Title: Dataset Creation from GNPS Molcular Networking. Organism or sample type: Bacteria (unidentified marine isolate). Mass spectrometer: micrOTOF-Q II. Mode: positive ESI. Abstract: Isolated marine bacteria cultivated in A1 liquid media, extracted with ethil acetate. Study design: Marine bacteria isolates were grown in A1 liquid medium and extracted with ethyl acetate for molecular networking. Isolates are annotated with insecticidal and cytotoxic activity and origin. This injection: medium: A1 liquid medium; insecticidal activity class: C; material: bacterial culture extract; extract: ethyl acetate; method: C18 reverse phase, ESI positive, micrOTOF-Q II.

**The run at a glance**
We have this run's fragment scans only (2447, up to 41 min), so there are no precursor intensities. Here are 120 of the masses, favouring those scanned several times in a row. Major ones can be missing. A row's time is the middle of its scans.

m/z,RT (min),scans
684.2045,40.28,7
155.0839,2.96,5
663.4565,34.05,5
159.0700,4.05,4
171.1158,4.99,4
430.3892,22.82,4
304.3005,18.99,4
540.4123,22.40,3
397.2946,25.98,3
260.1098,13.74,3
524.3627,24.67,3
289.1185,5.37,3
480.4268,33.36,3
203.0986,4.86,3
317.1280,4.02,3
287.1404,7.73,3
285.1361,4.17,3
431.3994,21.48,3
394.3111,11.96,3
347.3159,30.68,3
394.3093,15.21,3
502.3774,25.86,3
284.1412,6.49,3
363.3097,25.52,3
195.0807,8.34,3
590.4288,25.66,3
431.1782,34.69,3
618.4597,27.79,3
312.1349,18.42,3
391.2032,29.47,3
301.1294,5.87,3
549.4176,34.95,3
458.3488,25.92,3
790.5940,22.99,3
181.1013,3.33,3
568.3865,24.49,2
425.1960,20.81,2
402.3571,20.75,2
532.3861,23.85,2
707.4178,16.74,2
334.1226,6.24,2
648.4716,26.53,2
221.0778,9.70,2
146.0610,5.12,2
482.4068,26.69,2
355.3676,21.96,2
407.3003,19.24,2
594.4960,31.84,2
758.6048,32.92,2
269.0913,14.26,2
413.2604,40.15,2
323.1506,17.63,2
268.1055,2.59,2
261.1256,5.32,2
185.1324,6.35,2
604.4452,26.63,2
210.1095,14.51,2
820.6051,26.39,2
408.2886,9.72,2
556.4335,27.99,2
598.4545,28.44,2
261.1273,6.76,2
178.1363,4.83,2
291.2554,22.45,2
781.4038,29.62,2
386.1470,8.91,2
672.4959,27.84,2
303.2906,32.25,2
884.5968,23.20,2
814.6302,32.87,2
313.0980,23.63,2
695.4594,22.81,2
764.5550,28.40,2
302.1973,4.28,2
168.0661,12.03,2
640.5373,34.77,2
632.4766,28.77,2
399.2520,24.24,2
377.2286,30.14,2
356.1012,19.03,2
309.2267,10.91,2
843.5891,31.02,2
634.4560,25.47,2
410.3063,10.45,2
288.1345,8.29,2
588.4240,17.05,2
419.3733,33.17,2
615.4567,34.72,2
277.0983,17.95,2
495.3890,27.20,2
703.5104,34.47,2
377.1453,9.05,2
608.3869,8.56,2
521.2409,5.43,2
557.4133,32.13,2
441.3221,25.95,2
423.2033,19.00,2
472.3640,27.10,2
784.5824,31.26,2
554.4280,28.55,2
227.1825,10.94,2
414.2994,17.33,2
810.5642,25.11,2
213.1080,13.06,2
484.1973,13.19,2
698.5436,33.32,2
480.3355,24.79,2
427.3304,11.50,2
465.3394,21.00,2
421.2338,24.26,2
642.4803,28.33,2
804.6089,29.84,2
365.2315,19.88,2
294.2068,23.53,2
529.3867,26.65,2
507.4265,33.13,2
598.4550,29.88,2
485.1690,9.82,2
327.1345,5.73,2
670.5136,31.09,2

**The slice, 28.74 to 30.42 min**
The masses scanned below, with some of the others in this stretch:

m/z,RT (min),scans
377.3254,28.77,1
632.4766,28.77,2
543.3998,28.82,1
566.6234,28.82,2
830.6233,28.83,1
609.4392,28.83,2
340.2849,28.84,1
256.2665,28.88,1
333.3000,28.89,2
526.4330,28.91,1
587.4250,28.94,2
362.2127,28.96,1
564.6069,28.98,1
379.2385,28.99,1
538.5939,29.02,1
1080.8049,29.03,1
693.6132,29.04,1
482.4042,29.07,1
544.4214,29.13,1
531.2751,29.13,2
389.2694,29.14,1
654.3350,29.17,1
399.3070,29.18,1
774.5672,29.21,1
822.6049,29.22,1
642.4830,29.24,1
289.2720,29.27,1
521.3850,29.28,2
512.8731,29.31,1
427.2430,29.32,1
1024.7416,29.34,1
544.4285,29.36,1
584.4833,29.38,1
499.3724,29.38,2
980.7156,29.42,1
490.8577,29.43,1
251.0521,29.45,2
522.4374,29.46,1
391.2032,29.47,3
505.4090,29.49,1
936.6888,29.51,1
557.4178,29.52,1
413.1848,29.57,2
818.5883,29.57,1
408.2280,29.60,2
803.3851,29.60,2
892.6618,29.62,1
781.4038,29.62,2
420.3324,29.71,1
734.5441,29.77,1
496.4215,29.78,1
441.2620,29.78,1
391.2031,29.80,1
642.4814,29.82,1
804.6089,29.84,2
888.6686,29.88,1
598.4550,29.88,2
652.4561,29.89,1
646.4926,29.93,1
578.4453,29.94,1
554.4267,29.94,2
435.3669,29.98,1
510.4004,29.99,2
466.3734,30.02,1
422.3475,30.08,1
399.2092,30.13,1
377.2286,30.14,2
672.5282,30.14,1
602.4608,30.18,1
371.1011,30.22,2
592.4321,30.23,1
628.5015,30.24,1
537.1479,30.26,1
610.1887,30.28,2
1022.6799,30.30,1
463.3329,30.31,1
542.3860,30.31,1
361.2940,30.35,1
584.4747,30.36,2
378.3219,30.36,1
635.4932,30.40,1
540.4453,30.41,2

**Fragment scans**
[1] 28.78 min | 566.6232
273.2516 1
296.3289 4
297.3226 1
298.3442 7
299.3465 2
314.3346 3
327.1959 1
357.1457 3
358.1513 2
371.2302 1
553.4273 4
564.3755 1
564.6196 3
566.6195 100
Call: Best ion formula, uncertain: C38H80NO+.

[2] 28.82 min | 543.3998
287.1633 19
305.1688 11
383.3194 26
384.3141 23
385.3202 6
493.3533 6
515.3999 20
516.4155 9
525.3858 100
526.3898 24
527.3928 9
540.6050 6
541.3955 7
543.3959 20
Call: Candidate ion formulas, none certain: C36H51N2O2+ 0.22. Precursor loses H2O to 525.3858, CO to 515.3999.

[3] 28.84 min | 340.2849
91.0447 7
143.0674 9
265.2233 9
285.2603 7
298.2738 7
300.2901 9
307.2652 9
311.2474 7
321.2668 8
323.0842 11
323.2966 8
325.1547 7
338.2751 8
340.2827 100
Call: Best ion formula, uncertain: C20H38NO3+.

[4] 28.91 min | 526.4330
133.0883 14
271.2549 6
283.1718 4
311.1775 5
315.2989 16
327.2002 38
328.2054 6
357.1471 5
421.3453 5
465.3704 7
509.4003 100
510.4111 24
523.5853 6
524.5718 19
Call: Likely formula C27H56O8 ([M+NH4]+, ion C27H60NO8+). Confidence 0.80. Likely class: Organooxygen compounds.
Peaks:
- 283.1718 C12H27O7+
- 327.2002 C14H31O8+
- 509.4003 C27H57O8+
Possible structures for C27H56O8 [M+NH4]+ (probability):
- CCCCCCCCCCCCCOCCOCCOCCOCCOCCOCCOCCO, p=0.11
- CC(C)CCCCCCCCCCOCCOCCOCCOCCOCCOCCOCCO, p=0.08
- none of these, p=0.81

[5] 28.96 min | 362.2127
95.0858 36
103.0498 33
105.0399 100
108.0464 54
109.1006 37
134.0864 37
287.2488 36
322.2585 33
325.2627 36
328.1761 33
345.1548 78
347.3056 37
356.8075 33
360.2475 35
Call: Composition C24H28NO2+; not identified further. Another ion of the same compound would help confirm this. Some main peaks are unassigned, so the spectrum may be mixed.

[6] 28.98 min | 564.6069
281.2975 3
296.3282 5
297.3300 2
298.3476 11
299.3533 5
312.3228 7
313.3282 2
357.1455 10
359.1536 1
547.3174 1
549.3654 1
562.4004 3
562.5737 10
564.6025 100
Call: Best ion formula, uncertain: C38H78NO+.

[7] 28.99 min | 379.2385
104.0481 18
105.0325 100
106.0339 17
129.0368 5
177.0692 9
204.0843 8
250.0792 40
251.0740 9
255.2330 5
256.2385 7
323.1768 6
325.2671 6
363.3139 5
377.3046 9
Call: Composition C24H31N2O2+; not identified further. Confidence 0.96. Likely class: Benzene and substituted derivatives.
Peaks:
- 104.0481 C7H6N+
- 105.0325 C7H5O+
- 177.0692 C14H9+
- 323.1768 C20H23N2O2+

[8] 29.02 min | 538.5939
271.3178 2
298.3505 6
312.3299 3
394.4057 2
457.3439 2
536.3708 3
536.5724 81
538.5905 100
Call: Candidate ion formulas, none certain: C36H76NO+ 0.12.

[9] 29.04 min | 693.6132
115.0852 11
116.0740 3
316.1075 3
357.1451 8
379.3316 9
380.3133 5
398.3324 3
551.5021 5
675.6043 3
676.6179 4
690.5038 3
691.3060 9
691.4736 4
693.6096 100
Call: Precursor loses H2O to 675.6043. Fragments with one fitting formula: 115.0852 C5H11N2O+.

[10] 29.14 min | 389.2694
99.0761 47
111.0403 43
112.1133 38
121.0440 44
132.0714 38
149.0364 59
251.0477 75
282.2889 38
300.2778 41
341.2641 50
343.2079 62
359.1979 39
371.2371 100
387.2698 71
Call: Precursor loses CH4S to 341.2641. Fragments with one fitting formula: 112.1133 C7H14N+.

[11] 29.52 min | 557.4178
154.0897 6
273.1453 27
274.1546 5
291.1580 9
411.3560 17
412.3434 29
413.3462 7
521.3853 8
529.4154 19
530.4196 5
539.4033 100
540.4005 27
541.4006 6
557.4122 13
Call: Precursor loses H2O to 539.4033, CO to 529.4154, C6H10O4 to 411.3560.

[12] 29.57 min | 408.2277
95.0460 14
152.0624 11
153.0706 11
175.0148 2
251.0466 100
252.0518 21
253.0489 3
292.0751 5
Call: Level 3: C22H31O4P | [M+NH4]+ | Isodecyl diphenyl phosphate or isomer | CC(C)CCCCCCCOP(=O)(Oc1ccccc1)Oc1ccccc1.
Peaks:
- 153.0706 C12H9+
- 175.0148 C6H8O4P+
- 251.0466 C12H12O4P+

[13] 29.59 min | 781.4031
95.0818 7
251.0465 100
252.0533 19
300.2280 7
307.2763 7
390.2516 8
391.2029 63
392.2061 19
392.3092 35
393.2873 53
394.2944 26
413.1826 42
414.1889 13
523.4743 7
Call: Best ion formula, uncertain: C44H63O8P2+. Another ion of the same compound would help confirm this. Confidence 0.66.

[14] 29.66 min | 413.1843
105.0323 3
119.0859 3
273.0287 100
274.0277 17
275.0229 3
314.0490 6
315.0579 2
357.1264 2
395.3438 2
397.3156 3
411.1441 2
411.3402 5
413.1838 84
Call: Comes out with scan 12, and together they fit one molecule, C22H31O4P, as [M+NH4]+ there and [M+Na]+ here. Likely Isodecyl diphenyl phosphate, CC(C)CCCCCCCOP(=O)(Oc1ccccc1)Oc1ccccc1 (C22H31O4P, [M+Na]+). A better scan would help confirm this. Confidence 0.74.
Peaks:
- 273.0287 C12H11NaO4P+
- 413.1838 C22H31NaO4P+ (precursor)
Possible structures for C22H31O4P [M+Na]+ (probability):
- Isodecyl diphenyl phosphate, CC(C)CCCCCCCOP(=O)(Oc1ccccc1)Oc1ccccc1, p=0.74
- none of these, p=0.26

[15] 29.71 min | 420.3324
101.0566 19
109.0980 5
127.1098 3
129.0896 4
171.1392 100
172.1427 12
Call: Best ion formula, uncertain: C22H46NO6+.

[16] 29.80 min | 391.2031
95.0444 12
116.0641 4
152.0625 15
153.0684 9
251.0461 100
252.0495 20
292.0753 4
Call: Likely formula C22H31O4P ([M+H]+, ion C22H32O4P+). Confidence 0.97. Likely class: Organic phosphoric acids and derivatives.
Peaks:
- 251.0461 C12H12O4P+

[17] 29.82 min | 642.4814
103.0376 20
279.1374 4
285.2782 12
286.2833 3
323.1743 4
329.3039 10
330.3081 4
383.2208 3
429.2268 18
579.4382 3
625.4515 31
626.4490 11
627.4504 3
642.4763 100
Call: Candidate ion formulas, none certain: C38H64N3O5+ 0.39. Precursor loses NH3 to 625.4515. Fragments with one fitting formula: 103.0376 C4H7O3+.

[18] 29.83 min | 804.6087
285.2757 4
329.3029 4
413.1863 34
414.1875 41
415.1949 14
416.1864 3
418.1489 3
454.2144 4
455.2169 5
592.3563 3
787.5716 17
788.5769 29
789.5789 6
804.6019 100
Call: Best ion formula, uncertain: C40H86NO14+.

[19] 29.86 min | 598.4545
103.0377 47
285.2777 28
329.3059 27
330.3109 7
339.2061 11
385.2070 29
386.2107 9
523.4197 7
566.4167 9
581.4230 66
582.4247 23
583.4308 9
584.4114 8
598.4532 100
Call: Precursor loses NH3 to 581.4230, C2H5NO2 to 523.4197. Fragments with one fitting formula: 103.0377 C4H7O3+.

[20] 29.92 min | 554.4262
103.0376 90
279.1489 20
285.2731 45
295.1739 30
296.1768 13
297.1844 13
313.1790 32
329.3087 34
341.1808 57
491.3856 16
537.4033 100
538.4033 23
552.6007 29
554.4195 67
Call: Candidate ion formulas, none certain: C34H56N3O3+ 0.22. Fragments with one fitting formula: 103.0376 C4H7O3+.

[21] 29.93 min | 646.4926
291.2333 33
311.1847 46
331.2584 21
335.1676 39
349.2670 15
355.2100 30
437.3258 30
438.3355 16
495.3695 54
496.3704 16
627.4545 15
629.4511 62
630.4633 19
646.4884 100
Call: Best ion formula, uncertain: C35H68NO9+. Confidence 0.63.
Peaks:
- 291.2333 C19H31O2+
- 311.1847 C17H27O5+
- 331.2584 C22H35O2+
- 335.1676 C15H27O8+
- 355.2100 C19H31O6+
- 438.3355 C22H48NO7+
- 646.4884 C35H68NO9+ (precursor)

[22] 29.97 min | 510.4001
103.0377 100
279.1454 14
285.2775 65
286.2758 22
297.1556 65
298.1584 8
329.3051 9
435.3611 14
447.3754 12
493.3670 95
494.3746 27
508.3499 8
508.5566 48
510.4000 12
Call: Candidate ion formulas, none certain: C26H56NO8+ 0.24. Precursor loses NH3 to 493.3670. Fragments with one fitting formula: 103.0377 C4H7O3+.

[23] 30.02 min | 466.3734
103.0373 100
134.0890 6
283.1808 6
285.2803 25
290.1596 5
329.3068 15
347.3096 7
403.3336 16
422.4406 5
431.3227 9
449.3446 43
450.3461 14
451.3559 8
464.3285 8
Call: Best ion formula, uncertain: C24H52NO7+. Confidence 0.58.
Peaks:
- 103.0373 C4H7O3+
- 285.2803 C18H37O2+
- 449.3446 C24H49O7+
Possible structures for C24H48O7 [M+NH4]+ (probability):
- CCCCCCCCCCCCCCOCCOCCOCCOCCOCC(=O)O, p=0.38
- none of these, p=0.62

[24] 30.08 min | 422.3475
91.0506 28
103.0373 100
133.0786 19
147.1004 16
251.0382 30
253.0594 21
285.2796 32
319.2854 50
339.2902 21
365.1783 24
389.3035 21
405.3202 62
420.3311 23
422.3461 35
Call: Candidate ion formulas, none certain: C22H48NO6+ 0.52. If right, neutral C22H44O6, [M+NH4]+. Under C22H48NO6+: assigned ions: 405.3202 C22H45O6+, 339.2902 C21H39O3+, 285.2796 C18H37O2+, 147.1004 C7H15O3+, 103.0373 C4H7O3+. Precursor loses NH3 to 405.3202.

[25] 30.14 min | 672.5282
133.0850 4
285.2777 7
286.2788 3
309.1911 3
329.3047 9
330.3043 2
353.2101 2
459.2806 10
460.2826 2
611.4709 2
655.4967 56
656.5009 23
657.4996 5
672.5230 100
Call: Tentatively CCCCCCCCCCCCCCOCCOCCOCCOCCOCCOCCOCCOCCOCCOCCO or a related isomer (C34H70O11, [M+NH4]+). Confidence 0.54. Likely class: Organooxygen compounds.
Peaks:
- 133.0850 C6H13O3+
- 285.2777 C18H37O2+
- 309.1911 C14H29O7+
- 329.3047 C20H41O3+
- 459.2806 C20H43O11+
- 655.4967 C34H71O11+
- 672.5230 C34H74NO11+ (precursor)

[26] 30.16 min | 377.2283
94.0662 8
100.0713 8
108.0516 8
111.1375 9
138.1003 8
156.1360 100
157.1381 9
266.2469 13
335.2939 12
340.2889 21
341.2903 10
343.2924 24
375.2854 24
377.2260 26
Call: Fragments with one fitting formula: 94.0662 C6H8N+.

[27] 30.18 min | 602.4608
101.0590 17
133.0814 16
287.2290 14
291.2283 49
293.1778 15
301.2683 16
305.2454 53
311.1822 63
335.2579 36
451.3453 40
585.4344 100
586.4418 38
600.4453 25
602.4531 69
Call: Precursor loses NH3 to 585.4344.

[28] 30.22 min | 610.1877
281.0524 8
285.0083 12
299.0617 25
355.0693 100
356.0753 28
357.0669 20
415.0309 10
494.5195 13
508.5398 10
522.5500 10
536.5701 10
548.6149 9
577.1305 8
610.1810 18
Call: Likely siloxane background ion. A better scan would help confirm this. Confidence 0.93.

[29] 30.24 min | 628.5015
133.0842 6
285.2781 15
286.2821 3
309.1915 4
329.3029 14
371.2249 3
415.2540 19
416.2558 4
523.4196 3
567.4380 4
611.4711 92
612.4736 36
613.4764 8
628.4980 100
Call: Tentatively CCCCCCCCCCCCCCOCCOCCOCCOCCOCCOCCOCCOCCOCCO or a related isomer (C32H66O10, [M+NH4]+). Confidence 0.53. Likely class: Organooxygen compounds.
Peaks:
- 133.0842 C6H13O3+
- 285.2781 C18H37O2+
- 329.3029 C20H41O3+
- 415.2540 C18H39O10+
- 567.4380 C30H63O9+
- 611.4711 C32H67O10+
- 628.4980 C32H70NO10+ (precursor)

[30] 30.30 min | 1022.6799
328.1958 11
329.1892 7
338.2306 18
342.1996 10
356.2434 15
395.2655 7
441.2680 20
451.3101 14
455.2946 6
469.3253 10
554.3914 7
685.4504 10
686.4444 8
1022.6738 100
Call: Tentatively Surfactin B, CC(C)CCCCCCCCC1CC(=O)NC(CCC(=O)O)C(=O)NC(CC(C)C)C(=O)NC(CC(C)C)C(=O)NC(C(C)C)C(=O)NC(CC(=O)O)C(=O)NC(CC(C)C)C(=O)NC(CC(C)C)C(=O)O1 or a related isomer (C52H91N7O13, [M+H]+). Confidence 0.52.

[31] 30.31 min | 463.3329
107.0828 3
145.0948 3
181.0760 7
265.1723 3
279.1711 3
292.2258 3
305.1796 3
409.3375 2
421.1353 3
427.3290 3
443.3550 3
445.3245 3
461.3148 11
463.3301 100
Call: Candidate ion formulas, none certain: C30H43N2O2+ 0.73. If right, neutral C30H42N2O2, [M+H]+. Under C30H43N2O2+: peaks explained: 445.3245 C30H41N2O+, 292.2258 C18H30NO2+, 279.1711 C20H23O+, 181.0760 C12H9N2+, 145.0948 C6H13N2O2+, 107.0828 C3H11N2O2+.

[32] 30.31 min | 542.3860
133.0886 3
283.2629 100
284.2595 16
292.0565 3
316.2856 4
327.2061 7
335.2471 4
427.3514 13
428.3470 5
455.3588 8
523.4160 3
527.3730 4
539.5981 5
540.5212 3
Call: Candidate ion formulas, none certain: C33H52NO5+ 0.37.

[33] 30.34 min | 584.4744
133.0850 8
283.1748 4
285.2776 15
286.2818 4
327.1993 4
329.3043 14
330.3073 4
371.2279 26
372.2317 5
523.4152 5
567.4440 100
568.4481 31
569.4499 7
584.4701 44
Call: Tentatively CCCCCCCCCCCCCCOCCOCCOCCOCCOCCOCCOCCOCCO or a related isomer (C30H62O9, [M+NH4]+). Confidence 0.56. Likely class: Organooxygen compounds.
Peaks:
- 133.0850 C6H13O3+
- 285.2776 C18H37O2+
- 327.1993 C14H31O8+
- 371.2279 C16H35O9+
- 523.4152 C28H59O8+
- 567.4440 C30H63O9+
- 584.4701 C30H66NO9+ (precursor)

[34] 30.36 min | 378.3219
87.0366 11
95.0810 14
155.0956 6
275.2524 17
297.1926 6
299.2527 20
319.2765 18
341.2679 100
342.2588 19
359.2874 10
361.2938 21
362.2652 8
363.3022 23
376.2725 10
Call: Precursor loses NH3 to 361.2938.

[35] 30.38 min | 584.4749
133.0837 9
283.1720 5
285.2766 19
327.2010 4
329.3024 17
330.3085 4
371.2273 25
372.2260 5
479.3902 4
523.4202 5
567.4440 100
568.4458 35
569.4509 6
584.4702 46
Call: Composition C30H66NO9+; not identified further. Confidence 0.98. Likely class: Organooxygen compounds.
Peaks:
- 133.0837 C6H13O3+
- 283.1720 C12H27O7+
- 285.2766 C18H37O2+
- 327.2010 C14H31O8+
- 371.2273 C16H35O9+
- 479.3902 C26H55O7+
- 523.4202 C28H59O8+
- 567.4440 C30H63O9+
- 584.4702 C30H66NO9+ (precursor)

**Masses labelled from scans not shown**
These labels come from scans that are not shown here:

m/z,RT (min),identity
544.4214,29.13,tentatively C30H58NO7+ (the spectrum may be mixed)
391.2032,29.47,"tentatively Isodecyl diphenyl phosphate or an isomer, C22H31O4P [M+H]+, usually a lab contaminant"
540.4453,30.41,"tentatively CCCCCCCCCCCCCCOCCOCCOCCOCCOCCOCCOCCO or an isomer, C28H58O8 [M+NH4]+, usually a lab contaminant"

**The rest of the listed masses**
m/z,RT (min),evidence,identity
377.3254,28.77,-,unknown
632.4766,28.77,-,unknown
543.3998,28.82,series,"likely a PEG-type polymer or detergent, one of a series with steps of C2H4O"
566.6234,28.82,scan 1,tentatively C38H80NO+
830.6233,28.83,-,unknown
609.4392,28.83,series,"likely a PEG-type polymer or detergent, one of a series with steps of C2H4O"
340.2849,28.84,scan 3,tentatively C20H38NO3+
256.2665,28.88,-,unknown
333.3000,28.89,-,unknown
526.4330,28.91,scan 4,"probably C27H56O8 [M+NH4]+, in a PEG-type series, so probably a contaminant"
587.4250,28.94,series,"likely a PEG-type polymer or detergent, one of a series with steps of C2H4O"
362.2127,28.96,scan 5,probably C24H28NO2+ (the spectrum may be mixed)
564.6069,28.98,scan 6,tentatively C38H78NO+
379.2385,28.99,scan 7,C24H31N2O2+
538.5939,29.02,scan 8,unknown
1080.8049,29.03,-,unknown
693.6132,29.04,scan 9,unknown
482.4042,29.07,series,"likely a PEG-type polymer or detergent, one of a series with steps of C2H4O"
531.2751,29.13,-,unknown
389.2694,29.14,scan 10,unknown
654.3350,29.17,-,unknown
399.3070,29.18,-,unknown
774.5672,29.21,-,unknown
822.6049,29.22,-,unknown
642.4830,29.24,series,"likely a PEG-type polymer or detergent, one of a series with steps of C2H4O"
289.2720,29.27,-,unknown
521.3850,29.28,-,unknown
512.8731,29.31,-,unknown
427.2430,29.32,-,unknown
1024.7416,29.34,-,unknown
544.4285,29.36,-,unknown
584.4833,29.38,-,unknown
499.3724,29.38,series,"likely a PEG-type polymer or detergent, one of a series with steps of C2H4O"
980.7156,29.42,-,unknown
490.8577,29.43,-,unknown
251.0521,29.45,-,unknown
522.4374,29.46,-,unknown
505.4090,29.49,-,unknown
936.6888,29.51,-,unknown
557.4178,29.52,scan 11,unknown
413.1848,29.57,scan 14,"likely Isodecyl diphenyl phosphate, C22H31O4P [M+Na]+, usually a lab contaminant"
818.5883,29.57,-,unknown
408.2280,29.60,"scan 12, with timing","probably [M+NH4]+ of the molecule that gives 413.1848 (likely Isodecyl diphenyl phosphate), usually a lab contaminant"
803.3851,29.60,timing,"probably [2M+Na]+ of the molecule that gives 413.1848 (likely Isodecyl diphenyl phosphate), usually a lab contaminant"
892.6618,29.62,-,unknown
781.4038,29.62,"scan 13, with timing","probably [2M+H]+ of the molecule that gives 413.1848 (likely Isodecyl diphenyl phosphate), usually a lab contaminant"
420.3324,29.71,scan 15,tentatively C22H46NO6+
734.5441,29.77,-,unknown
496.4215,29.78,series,"likely a PEG-type polymer or detergent, one of a series with steps of C2H4O"
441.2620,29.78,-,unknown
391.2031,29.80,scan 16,probably C22H31O4P [M+H]+
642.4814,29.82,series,"likely a PEG-type polymer or detergent, one of a series with steps of C2H4O"
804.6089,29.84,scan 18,tentatively C40H86NO14+
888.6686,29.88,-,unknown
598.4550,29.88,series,"likely a PEG-type polymer or detergent, one of a series with steps of C2H4O"
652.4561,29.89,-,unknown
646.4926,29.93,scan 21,tentatively C35H68NO9+
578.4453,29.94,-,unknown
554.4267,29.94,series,"likely a PEG-type polymer or detergent, one of a series with steps of C2H4O"
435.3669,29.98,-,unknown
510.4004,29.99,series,"likely a PEG-type polymer or detergent, one of a series with steps of C2H4O"
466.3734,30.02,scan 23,tentatively C24H52NO7+
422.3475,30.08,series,"likely a PEG-type polymer or detergent, one of a series with steps of C2H4O"
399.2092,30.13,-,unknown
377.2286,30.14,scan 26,unknown
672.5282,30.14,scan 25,"tentatively CCCCCCCCCCCCCCOCCOCCOCCOCCOCCOCCOCCOCCOCCOCCO or an isomer, C34H70O11 [M+NH4]+, usually a lab contaminant"
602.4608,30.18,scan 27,unknown
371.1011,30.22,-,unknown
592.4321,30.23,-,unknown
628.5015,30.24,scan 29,"tentatively CCCCCCCCCCCCCCOCCOCCOCCOCCOCCOCCOCCOCCOCCO or an isomer, C32H66O10 [M+NH4]+, usually a lab contaminant"
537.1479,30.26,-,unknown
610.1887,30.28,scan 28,probably a siloxane background ion
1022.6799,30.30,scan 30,"tentatively Surfactin B or an isomer, C52H91N7O13 [M+H]+"
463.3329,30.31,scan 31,unknown
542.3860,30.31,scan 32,unknown
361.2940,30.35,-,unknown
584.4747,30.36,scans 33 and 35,"tentatively CCCCCCCCCCCCCCOCCOCCOCCOCCOCCOCCOCCOCCO or an isomer, C30H62O9 [M+NH4]+, usually a lab contaminant"
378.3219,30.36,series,"likely a PEG-type polymer or detergent, one of a series with steps of C2H4O"
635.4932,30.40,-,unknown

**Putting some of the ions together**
- At 29.57 min, 4 masses probably come from one molecule, likely Isodecyl diphenyl phosphate (C22H31O4P), usually a lab contaminant: 413.1848 [M+Na]+, 408.2280 [M+NH4]+, 781.4038 [2M+H]+ and 803.3851 [2M+Na]+.